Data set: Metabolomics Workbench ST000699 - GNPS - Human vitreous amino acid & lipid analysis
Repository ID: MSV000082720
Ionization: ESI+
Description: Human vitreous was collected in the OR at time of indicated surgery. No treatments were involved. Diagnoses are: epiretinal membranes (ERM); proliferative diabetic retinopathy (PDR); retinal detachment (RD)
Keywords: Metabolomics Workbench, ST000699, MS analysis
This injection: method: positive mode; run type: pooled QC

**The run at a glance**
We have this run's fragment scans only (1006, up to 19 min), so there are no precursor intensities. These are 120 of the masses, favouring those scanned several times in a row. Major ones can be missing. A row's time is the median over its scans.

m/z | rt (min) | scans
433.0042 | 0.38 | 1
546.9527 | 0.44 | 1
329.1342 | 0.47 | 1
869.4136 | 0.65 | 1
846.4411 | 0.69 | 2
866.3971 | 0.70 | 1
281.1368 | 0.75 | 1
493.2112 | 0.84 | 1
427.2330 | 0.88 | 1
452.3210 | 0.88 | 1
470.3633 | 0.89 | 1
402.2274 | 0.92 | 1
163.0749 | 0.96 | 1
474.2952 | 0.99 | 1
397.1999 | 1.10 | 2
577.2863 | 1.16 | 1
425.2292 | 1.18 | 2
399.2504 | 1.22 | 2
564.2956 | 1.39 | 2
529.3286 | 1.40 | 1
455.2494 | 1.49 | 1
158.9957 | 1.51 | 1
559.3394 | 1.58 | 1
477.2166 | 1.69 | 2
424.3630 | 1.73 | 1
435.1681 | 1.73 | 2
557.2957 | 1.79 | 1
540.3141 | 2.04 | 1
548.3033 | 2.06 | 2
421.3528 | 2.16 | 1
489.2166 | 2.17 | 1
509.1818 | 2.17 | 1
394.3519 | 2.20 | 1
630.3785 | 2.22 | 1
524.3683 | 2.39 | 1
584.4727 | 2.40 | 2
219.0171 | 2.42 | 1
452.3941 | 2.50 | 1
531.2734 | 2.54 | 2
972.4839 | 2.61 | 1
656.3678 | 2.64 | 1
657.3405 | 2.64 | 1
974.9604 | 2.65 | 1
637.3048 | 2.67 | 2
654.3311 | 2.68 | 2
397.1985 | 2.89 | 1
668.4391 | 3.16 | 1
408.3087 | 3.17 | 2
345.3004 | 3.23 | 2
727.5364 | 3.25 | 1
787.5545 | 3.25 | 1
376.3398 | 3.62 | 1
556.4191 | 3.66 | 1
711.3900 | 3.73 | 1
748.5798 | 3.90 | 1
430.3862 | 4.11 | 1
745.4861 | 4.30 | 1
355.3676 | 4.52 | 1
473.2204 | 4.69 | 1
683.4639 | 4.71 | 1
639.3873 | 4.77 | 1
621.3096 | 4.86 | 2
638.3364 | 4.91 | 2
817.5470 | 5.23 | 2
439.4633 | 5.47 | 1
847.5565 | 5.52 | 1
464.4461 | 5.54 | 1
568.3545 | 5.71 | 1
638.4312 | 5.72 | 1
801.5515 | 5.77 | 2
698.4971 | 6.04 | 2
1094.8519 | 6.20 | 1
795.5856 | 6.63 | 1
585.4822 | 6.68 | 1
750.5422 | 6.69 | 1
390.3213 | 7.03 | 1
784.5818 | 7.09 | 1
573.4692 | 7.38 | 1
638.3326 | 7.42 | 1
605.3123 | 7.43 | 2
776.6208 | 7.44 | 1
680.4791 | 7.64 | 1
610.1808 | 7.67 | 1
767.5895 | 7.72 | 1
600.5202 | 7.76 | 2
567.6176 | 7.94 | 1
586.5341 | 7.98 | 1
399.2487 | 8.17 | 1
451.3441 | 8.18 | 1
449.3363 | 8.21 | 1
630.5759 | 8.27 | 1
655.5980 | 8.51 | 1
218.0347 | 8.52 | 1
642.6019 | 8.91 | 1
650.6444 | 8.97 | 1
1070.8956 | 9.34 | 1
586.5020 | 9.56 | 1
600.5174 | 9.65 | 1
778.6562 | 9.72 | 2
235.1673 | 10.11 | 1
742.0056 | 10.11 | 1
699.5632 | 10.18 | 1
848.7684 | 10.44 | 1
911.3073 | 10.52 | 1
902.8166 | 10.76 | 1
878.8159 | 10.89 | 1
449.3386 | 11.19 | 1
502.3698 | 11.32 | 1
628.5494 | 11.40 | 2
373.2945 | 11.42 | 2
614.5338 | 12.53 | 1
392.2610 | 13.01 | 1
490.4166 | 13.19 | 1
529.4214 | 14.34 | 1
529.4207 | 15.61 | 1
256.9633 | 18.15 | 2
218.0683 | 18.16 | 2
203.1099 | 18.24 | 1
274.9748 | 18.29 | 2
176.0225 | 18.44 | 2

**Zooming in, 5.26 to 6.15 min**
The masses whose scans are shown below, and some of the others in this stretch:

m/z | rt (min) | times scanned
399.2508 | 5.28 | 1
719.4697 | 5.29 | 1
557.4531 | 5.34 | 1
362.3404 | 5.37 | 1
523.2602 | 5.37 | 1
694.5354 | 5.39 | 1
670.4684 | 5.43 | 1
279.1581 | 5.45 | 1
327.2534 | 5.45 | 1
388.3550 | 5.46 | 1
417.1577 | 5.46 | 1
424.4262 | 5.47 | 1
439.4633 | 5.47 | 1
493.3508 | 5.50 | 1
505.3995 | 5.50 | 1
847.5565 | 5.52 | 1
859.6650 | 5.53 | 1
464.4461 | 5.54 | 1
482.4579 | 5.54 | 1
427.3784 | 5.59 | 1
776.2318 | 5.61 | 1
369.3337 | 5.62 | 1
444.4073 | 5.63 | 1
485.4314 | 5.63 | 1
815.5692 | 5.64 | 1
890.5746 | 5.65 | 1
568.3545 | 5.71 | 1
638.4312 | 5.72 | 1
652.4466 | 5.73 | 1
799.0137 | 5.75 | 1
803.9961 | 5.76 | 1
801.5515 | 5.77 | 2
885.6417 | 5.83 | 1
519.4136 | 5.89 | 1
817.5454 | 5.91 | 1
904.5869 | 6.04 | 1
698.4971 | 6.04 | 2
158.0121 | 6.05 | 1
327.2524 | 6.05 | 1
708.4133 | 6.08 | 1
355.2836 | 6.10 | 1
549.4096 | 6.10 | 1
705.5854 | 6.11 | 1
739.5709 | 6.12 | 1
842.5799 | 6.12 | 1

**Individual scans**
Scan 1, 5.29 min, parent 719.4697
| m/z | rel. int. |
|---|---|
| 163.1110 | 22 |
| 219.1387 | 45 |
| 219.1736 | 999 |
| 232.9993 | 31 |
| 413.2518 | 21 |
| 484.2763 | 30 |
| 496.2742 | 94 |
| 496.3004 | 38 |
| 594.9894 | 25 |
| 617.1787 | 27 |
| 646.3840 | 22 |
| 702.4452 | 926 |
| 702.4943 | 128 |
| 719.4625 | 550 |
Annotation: Mass differences fit NH3 to 702.4452. Candidate ion formulas, none certain: C36H67N2O12+, score 0.21.

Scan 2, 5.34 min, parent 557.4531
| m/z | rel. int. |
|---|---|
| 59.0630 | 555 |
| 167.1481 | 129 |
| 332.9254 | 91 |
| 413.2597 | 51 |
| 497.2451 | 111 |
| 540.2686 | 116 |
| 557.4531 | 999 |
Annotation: Tentative composition C31H61N2O6+. Another ion of the same compound would help confirm this.

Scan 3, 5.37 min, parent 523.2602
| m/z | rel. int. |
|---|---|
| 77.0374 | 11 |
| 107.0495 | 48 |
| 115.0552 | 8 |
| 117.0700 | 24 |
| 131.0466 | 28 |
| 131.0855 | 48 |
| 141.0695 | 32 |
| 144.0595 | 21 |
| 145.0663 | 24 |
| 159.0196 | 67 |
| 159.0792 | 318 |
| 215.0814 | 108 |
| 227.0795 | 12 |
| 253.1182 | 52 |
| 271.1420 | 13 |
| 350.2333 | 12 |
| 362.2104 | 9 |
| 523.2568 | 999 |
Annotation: Fragments with one fitting formula: 141.0695 C11H9+, 131.0855 C10H11+, 117.0700 C9H9+, 107.0495 C7H7O+.

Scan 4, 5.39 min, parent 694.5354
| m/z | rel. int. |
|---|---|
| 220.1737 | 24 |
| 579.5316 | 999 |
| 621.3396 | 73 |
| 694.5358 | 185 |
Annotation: Tentative composition C37H77NO8P+. A better scan would help confirm this.

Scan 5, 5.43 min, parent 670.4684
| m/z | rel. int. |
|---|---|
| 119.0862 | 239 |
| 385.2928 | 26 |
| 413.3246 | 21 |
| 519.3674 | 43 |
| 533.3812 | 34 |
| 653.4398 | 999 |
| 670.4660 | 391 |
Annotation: Likely formula C40H60O7 ([M+NH4]+, ion C40H64NO7+). (p = 0.79).
Annotated peaks:
  119.0862 C9H11+
  519.3674 C31H51O6+
  653.4398 C40H61O7+ (loss of NH3)
  670.4660 precursor

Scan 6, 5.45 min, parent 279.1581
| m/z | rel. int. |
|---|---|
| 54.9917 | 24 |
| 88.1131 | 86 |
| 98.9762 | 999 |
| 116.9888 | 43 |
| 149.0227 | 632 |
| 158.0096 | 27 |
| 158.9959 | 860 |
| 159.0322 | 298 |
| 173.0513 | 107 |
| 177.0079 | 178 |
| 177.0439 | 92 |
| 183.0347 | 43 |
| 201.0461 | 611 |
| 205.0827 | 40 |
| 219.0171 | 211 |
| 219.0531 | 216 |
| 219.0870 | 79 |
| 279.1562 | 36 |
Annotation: Likely calcium adduct ion: CaC10H27N2O4+. (p = 0.73)

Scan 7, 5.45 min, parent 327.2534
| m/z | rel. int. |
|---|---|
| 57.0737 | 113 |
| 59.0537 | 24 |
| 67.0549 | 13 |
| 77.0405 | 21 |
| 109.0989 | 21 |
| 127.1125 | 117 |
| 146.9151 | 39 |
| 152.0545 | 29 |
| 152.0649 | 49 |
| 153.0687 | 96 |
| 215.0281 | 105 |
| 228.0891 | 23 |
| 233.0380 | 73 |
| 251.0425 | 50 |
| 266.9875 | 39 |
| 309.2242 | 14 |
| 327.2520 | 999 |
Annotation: Tentative composition C19H35O4+. A better scan would help confirm this.

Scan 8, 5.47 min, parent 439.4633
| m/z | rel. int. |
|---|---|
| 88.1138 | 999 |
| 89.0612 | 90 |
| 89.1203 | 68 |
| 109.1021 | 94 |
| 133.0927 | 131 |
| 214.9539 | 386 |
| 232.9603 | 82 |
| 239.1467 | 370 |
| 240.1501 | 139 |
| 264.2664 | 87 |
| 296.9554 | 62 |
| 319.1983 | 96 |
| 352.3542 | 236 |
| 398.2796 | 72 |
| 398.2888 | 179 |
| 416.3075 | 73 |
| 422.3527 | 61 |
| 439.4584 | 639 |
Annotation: Fragments with one fitting formula: 109.1021 C8H13+.

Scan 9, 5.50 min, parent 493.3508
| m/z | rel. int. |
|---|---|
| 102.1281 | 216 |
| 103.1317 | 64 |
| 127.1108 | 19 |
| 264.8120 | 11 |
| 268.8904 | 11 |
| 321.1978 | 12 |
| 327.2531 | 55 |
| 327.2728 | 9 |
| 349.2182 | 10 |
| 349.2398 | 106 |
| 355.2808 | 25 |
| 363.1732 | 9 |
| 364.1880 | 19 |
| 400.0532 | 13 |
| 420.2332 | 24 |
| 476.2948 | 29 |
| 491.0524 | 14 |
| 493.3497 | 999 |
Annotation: The ion is C27H50NaO6+. A better scan would help confirm this.

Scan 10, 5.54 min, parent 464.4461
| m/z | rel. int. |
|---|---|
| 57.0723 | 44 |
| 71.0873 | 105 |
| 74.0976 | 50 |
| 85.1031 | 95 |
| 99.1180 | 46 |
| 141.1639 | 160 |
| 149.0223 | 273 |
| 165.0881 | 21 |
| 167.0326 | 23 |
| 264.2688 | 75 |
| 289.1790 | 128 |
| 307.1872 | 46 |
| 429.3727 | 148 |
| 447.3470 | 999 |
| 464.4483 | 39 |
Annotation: The ion is C30H58NO2+. Another ion of the same compound would help confirm this. Some main peaks are unassigned, so the spectrum may be mixed.

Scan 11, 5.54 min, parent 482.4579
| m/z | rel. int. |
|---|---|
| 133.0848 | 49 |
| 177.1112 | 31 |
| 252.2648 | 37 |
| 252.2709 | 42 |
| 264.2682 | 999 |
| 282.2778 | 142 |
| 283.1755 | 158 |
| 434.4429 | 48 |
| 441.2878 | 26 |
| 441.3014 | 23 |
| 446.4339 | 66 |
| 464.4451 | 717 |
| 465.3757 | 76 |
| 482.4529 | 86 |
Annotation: Lipid: Cer 18:1;O2/12:0 (C30H59NO3, [M+H]+). Double-bond positions are not determined.
Annotated peaks:
  264.2682 C18H34N+
  282.2778 C18H36NO+
  446.4339 C30H56NO+ (loss of 2 H2O)
  464.4451 C30H58NO2+ (loss of H2O)
  482.4529 precursor

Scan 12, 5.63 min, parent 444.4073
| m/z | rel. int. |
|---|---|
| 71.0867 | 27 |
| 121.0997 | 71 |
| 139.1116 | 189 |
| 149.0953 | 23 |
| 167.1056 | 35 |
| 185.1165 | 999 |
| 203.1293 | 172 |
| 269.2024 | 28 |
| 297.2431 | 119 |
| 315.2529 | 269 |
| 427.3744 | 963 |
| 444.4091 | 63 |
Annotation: Likely formula C26H50O4 ([M+NH4]+, ion C26H54NO4+). (p = 1.00). Likely class: Fatty Acyls.
Annotated peaks:
  139.1116 C9H15O+
  185.1165 C10H17O3+
  315.2529 C18H35O4+
  444.4091 precursor

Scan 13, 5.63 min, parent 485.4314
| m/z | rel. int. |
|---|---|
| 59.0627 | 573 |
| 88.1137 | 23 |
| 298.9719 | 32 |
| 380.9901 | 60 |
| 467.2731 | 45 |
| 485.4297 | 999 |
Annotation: The ion is C28H57N2O4+. Another ion of the same compound would help confirm this.

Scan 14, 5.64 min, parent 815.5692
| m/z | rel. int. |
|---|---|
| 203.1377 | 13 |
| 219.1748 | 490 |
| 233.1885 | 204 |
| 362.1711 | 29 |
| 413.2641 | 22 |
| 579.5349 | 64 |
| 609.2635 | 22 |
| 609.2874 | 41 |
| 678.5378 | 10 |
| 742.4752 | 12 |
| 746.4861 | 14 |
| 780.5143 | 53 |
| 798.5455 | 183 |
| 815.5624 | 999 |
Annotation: Tentative composition C49H75N4O6+. (p = 0.59).
Annotated peaks:
  219.1748 C15H23O+
  362.1711 C18H24N3O5+
  413.2641 C21H37N2O6+
  798.5455 C49H72N3O6+ (loss of NH3)
  815.5624 precursor

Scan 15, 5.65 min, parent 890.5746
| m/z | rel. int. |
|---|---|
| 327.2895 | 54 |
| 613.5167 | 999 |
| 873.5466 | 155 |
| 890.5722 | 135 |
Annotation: Likely formula C46H81O13P ([M+NH4]+, ion C46H85NO13P+). (p = 0.99). Likely class: Glycerophospholipids.
Annotated peaks:
  327.2895 C20H39O3+
  613.5167 C40H69O4+
  873.5466 C46H82O13P+ (loss of NH3)
  890.5722 precursor

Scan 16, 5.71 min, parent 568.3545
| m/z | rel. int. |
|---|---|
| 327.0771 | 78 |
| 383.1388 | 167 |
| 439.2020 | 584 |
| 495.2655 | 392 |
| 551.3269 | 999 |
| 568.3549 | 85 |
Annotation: Likely formula C34H47O4P ([M+NH4]+, ion C34H51NO4P+). (p = 0.90).
Annotated peaks:
  327.0771 C18H16O4P+
  383.1388 C22H24O4P+
  439.2020 C26H32O4P+
  495.2655 C30H40O4P+ (loss of C4H11N)
  551.3269 C34H48O4P+ (loss of NH3)
  568.3549 precursor
Ranked candidates for C34H47O4P [M+NH4]+:
  0.22 bis(2,4-ditert-butylphenyl) phenyl phosphate, CC(C)(C)c1ccc(OP(=O)(Oc2ccccc2)Oc2ccc(C(C)(C)C)cc2C(C)(C)C)c(C(C)(C)C)c1
  0.12 CC(C)(C)c1ccc(OP(=O)(Oc2ccc(C(C)(C)C)cc2)Oc2ccc(C(C)(C)C)cc2C(C)(C)C)cc1 (in silico)
  0.66 none of these

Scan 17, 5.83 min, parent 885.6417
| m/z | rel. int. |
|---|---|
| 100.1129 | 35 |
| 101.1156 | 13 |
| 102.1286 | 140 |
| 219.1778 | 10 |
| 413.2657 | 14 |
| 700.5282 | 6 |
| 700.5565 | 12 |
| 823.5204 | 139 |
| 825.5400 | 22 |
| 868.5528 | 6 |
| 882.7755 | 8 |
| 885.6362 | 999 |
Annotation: Fragments with one fitting formula: 102.1286 C6H16N+, 100.1129 C6H14N+.

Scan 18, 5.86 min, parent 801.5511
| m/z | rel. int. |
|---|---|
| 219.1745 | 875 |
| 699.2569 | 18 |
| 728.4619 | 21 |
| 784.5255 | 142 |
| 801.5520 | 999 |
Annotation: [M+NH4]+ of C48H69N3O6; best candidate, uncertain: Irganox 3114, CC(C)(C)c1cc(Cn2c(=O)n(Cc3cc(C(C)(C)C)c(O)c(C(C)(C)C)c3)c(=O)n(Cc3cc(C(C)(C)C)c(O)c(C(C)(C)C)c3)c2=O)cc(C(C)(C)C)c1O. (p = 0.65). Likely class: Benzene and substituted derivatives.
Annotated peaks:
  219.1745 C15H23O+
  784.5255 C48H70N3O6+ (loss of NH3)
  801.5520 precursor
Ranked candidates for C48H69N3O6 [M+NH4]+:
  0.65 Irganox 3114, CC(C)(C)c1cc(Cn2c(=O)n(Cc3cc(C(C)(C)C)c(O)c(C(C)(C)C)c3)c(=O)n(Cc3cc(C(C)(C)C)c(O)c(C(C)(C)C)c3)c2=O)cc(C(C)(C)C)c1O
  0.35 none of these

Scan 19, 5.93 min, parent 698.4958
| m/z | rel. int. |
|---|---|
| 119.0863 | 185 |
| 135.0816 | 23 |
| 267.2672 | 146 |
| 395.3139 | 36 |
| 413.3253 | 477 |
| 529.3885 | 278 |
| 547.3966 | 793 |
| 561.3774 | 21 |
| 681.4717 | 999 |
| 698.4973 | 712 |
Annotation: Tentative composition C42H68NO7+. (p = 0.64).
Annotated peaks:
  119.0863 C9H11+
  267.2672 C18H35O+
  413.3253 C24H45O5+
  529.3885 C33H53O5+
  547.3966 C33H55O6+
  681.4717 C42H65O7+ (loss of NH3)
  698.4973 precursor
Ranked candidates for C42H64O7 [M+NH4]+:
  0.23 CCCCCCCCCCCCCCCCCC(=O)OCC(O)C1OC(c2ccc(C)c(C)c2)OC2COC(c3ccc(C)c(C)c3)OC21
  0.77 none of these

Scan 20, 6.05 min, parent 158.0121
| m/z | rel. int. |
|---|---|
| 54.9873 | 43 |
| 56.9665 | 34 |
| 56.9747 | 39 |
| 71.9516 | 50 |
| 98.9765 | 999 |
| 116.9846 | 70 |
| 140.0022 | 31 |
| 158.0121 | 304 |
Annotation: Reads as inorganic or metal-containing ion. (p = 0.80)

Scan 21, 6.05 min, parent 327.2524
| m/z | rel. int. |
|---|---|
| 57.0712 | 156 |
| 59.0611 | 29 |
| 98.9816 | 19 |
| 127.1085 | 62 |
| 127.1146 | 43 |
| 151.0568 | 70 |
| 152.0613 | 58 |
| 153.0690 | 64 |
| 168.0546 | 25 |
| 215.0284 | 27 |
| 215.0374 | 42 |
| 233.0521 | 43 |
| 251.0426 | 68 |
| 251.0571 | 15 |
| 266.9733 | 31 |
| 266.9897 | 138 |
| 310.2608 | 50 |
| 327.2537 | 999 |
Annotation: Tentative composition C19H35O4+. A better scan would help confirm this.

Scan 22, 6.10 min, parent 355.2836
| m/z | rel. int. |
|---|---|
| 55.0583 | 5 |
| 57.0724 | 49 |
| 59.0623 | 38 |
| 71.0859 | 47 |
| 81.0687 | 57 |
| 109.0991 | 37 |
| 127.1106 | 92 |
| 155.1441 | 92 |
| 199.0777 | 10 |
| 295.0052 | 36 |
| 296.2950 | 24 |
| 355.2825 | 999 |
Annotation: Tentative composition C21H39O4+. May be an in-source fragment.

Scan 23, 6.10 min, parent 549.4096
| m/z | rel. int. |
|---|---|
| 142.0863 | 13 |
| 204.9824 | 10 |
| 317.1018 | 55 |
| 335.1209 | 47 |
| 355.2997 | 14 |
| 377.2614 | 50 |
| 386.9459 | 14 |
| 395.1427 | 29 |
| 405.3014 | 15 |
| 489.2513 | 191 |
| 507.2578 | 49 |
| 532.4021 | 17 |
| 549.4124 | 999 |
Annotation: Tentative composition C31H58NaO6+. Another ion of the same compound would help confirm this.

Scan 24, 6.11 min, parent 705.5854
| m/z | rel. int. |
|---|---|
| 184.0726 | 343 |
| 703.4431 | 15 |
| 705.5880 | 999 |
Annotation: Likely formula C39H81N2O6P ([M+H]+, ion C39H82N2O6P+). A better scan would help confirm this. (p = 0.80).
Annotated peaks:
  184.0726 C5H15NO4P+
  705.5880 precursor

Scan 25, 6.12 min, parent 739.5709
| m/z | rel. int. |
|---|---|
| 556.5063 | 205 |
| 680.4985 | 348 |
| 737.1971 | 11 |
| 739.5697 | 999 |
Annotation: Likely formula C40H81N2O6P ([M+Na]+, ion C40H81N2NaO6P+). (p = 0.96). Likely class: Sphingolipids.
Annotated peaks:
  680.4985 C37H72NNaO6P+ (loss of C3H9N)
  739.5697 precursor

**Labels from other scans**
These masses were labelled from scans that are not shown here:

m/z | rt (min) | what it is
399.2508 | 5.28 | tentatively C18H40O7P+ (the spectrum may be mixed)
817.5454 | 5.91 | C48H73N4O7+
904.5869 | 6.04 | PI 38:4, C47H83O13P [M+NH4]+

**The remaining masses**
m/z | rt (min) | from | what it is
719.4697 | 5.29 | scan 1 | no label
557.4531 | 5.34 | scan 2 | tentatively C31H61N2O6+
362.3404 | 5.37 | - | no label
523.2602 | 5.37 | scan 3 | no label
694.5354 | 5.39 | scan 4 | tentatively C37H77NO8P+
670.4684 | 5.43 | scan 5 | probably C40H60O7 [M+NH4]+
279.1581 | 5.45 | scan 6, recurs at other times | probably a calcium adduct ion (perhaps background, or a peak's tail)
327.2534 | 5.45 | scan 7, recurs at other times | tentatively C19H35O4+ (perhaps background, or a peak's tail)
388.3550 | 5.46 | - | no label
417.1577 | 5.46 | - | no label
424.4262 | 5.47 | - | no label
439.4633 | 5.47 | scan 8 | no label
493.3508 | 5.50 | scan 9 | probably C27H50NaO6+
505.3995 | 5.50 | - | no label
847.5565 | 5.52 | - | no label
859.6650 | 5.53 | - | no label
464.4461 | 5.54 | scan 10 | probably C30H58NO2+ (the spectrum may be mixed)
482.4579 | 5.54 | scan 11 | Cer 18:1;O2/12:0, C30H59NO3 [M+H]+
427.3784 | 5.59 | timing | probably [M+H]+ of the molecule that gives 444.4073 (C26H50O4)
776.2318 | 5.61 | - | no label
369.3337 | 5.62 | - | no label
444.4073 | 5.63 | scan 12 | probably C26H50O4 [M+NH4]+
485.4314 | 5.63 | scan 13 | probably C28H57N2O4+
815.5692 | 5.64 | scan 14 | tentatively C49H75N4O6+
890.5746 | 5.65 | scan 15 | probably C46H81O13P [M+NH4]+
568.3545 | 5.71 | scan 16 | probably C34H47O4P [M+NH4]+
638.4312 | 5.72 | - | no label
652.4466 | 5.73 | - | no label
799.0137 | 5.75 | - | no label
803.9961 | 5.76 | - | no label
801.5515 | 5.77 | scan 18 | tentatively Irganox 3114, C48H69N3O6 [M+NH4]+, usually a lab contaminant
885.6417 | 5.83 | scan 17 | no label
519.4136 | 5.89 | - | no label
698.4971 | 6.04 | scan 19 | tentatively C42H68NO7+
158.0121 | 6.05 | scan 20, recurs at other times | probably an inorganic or metal-containing ion (perhaps background, or a peak's tail)
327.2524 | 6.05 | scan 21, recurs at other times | tentatively C19H35O4+ (perhaps background, or a peak's tail)
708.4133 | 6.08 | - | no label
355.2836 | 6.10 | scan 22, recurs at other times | tentatively C21H39O4+ (perhaps background, or a peak's tail)
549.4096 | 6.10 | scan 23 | tentatively C31H58NaO6+
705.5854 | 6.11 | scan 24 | probably C39H81N2O6P [M+H]+
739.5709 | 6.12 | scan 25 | probably C40H81N2O6P [M+Na]+
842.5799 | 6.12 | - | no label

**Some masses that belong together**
- At 5.63 min, 2 masses probably come from one molecule, C26H50O4: 444.4073 [M+NH4]+ and 427.3784 [M+H]+.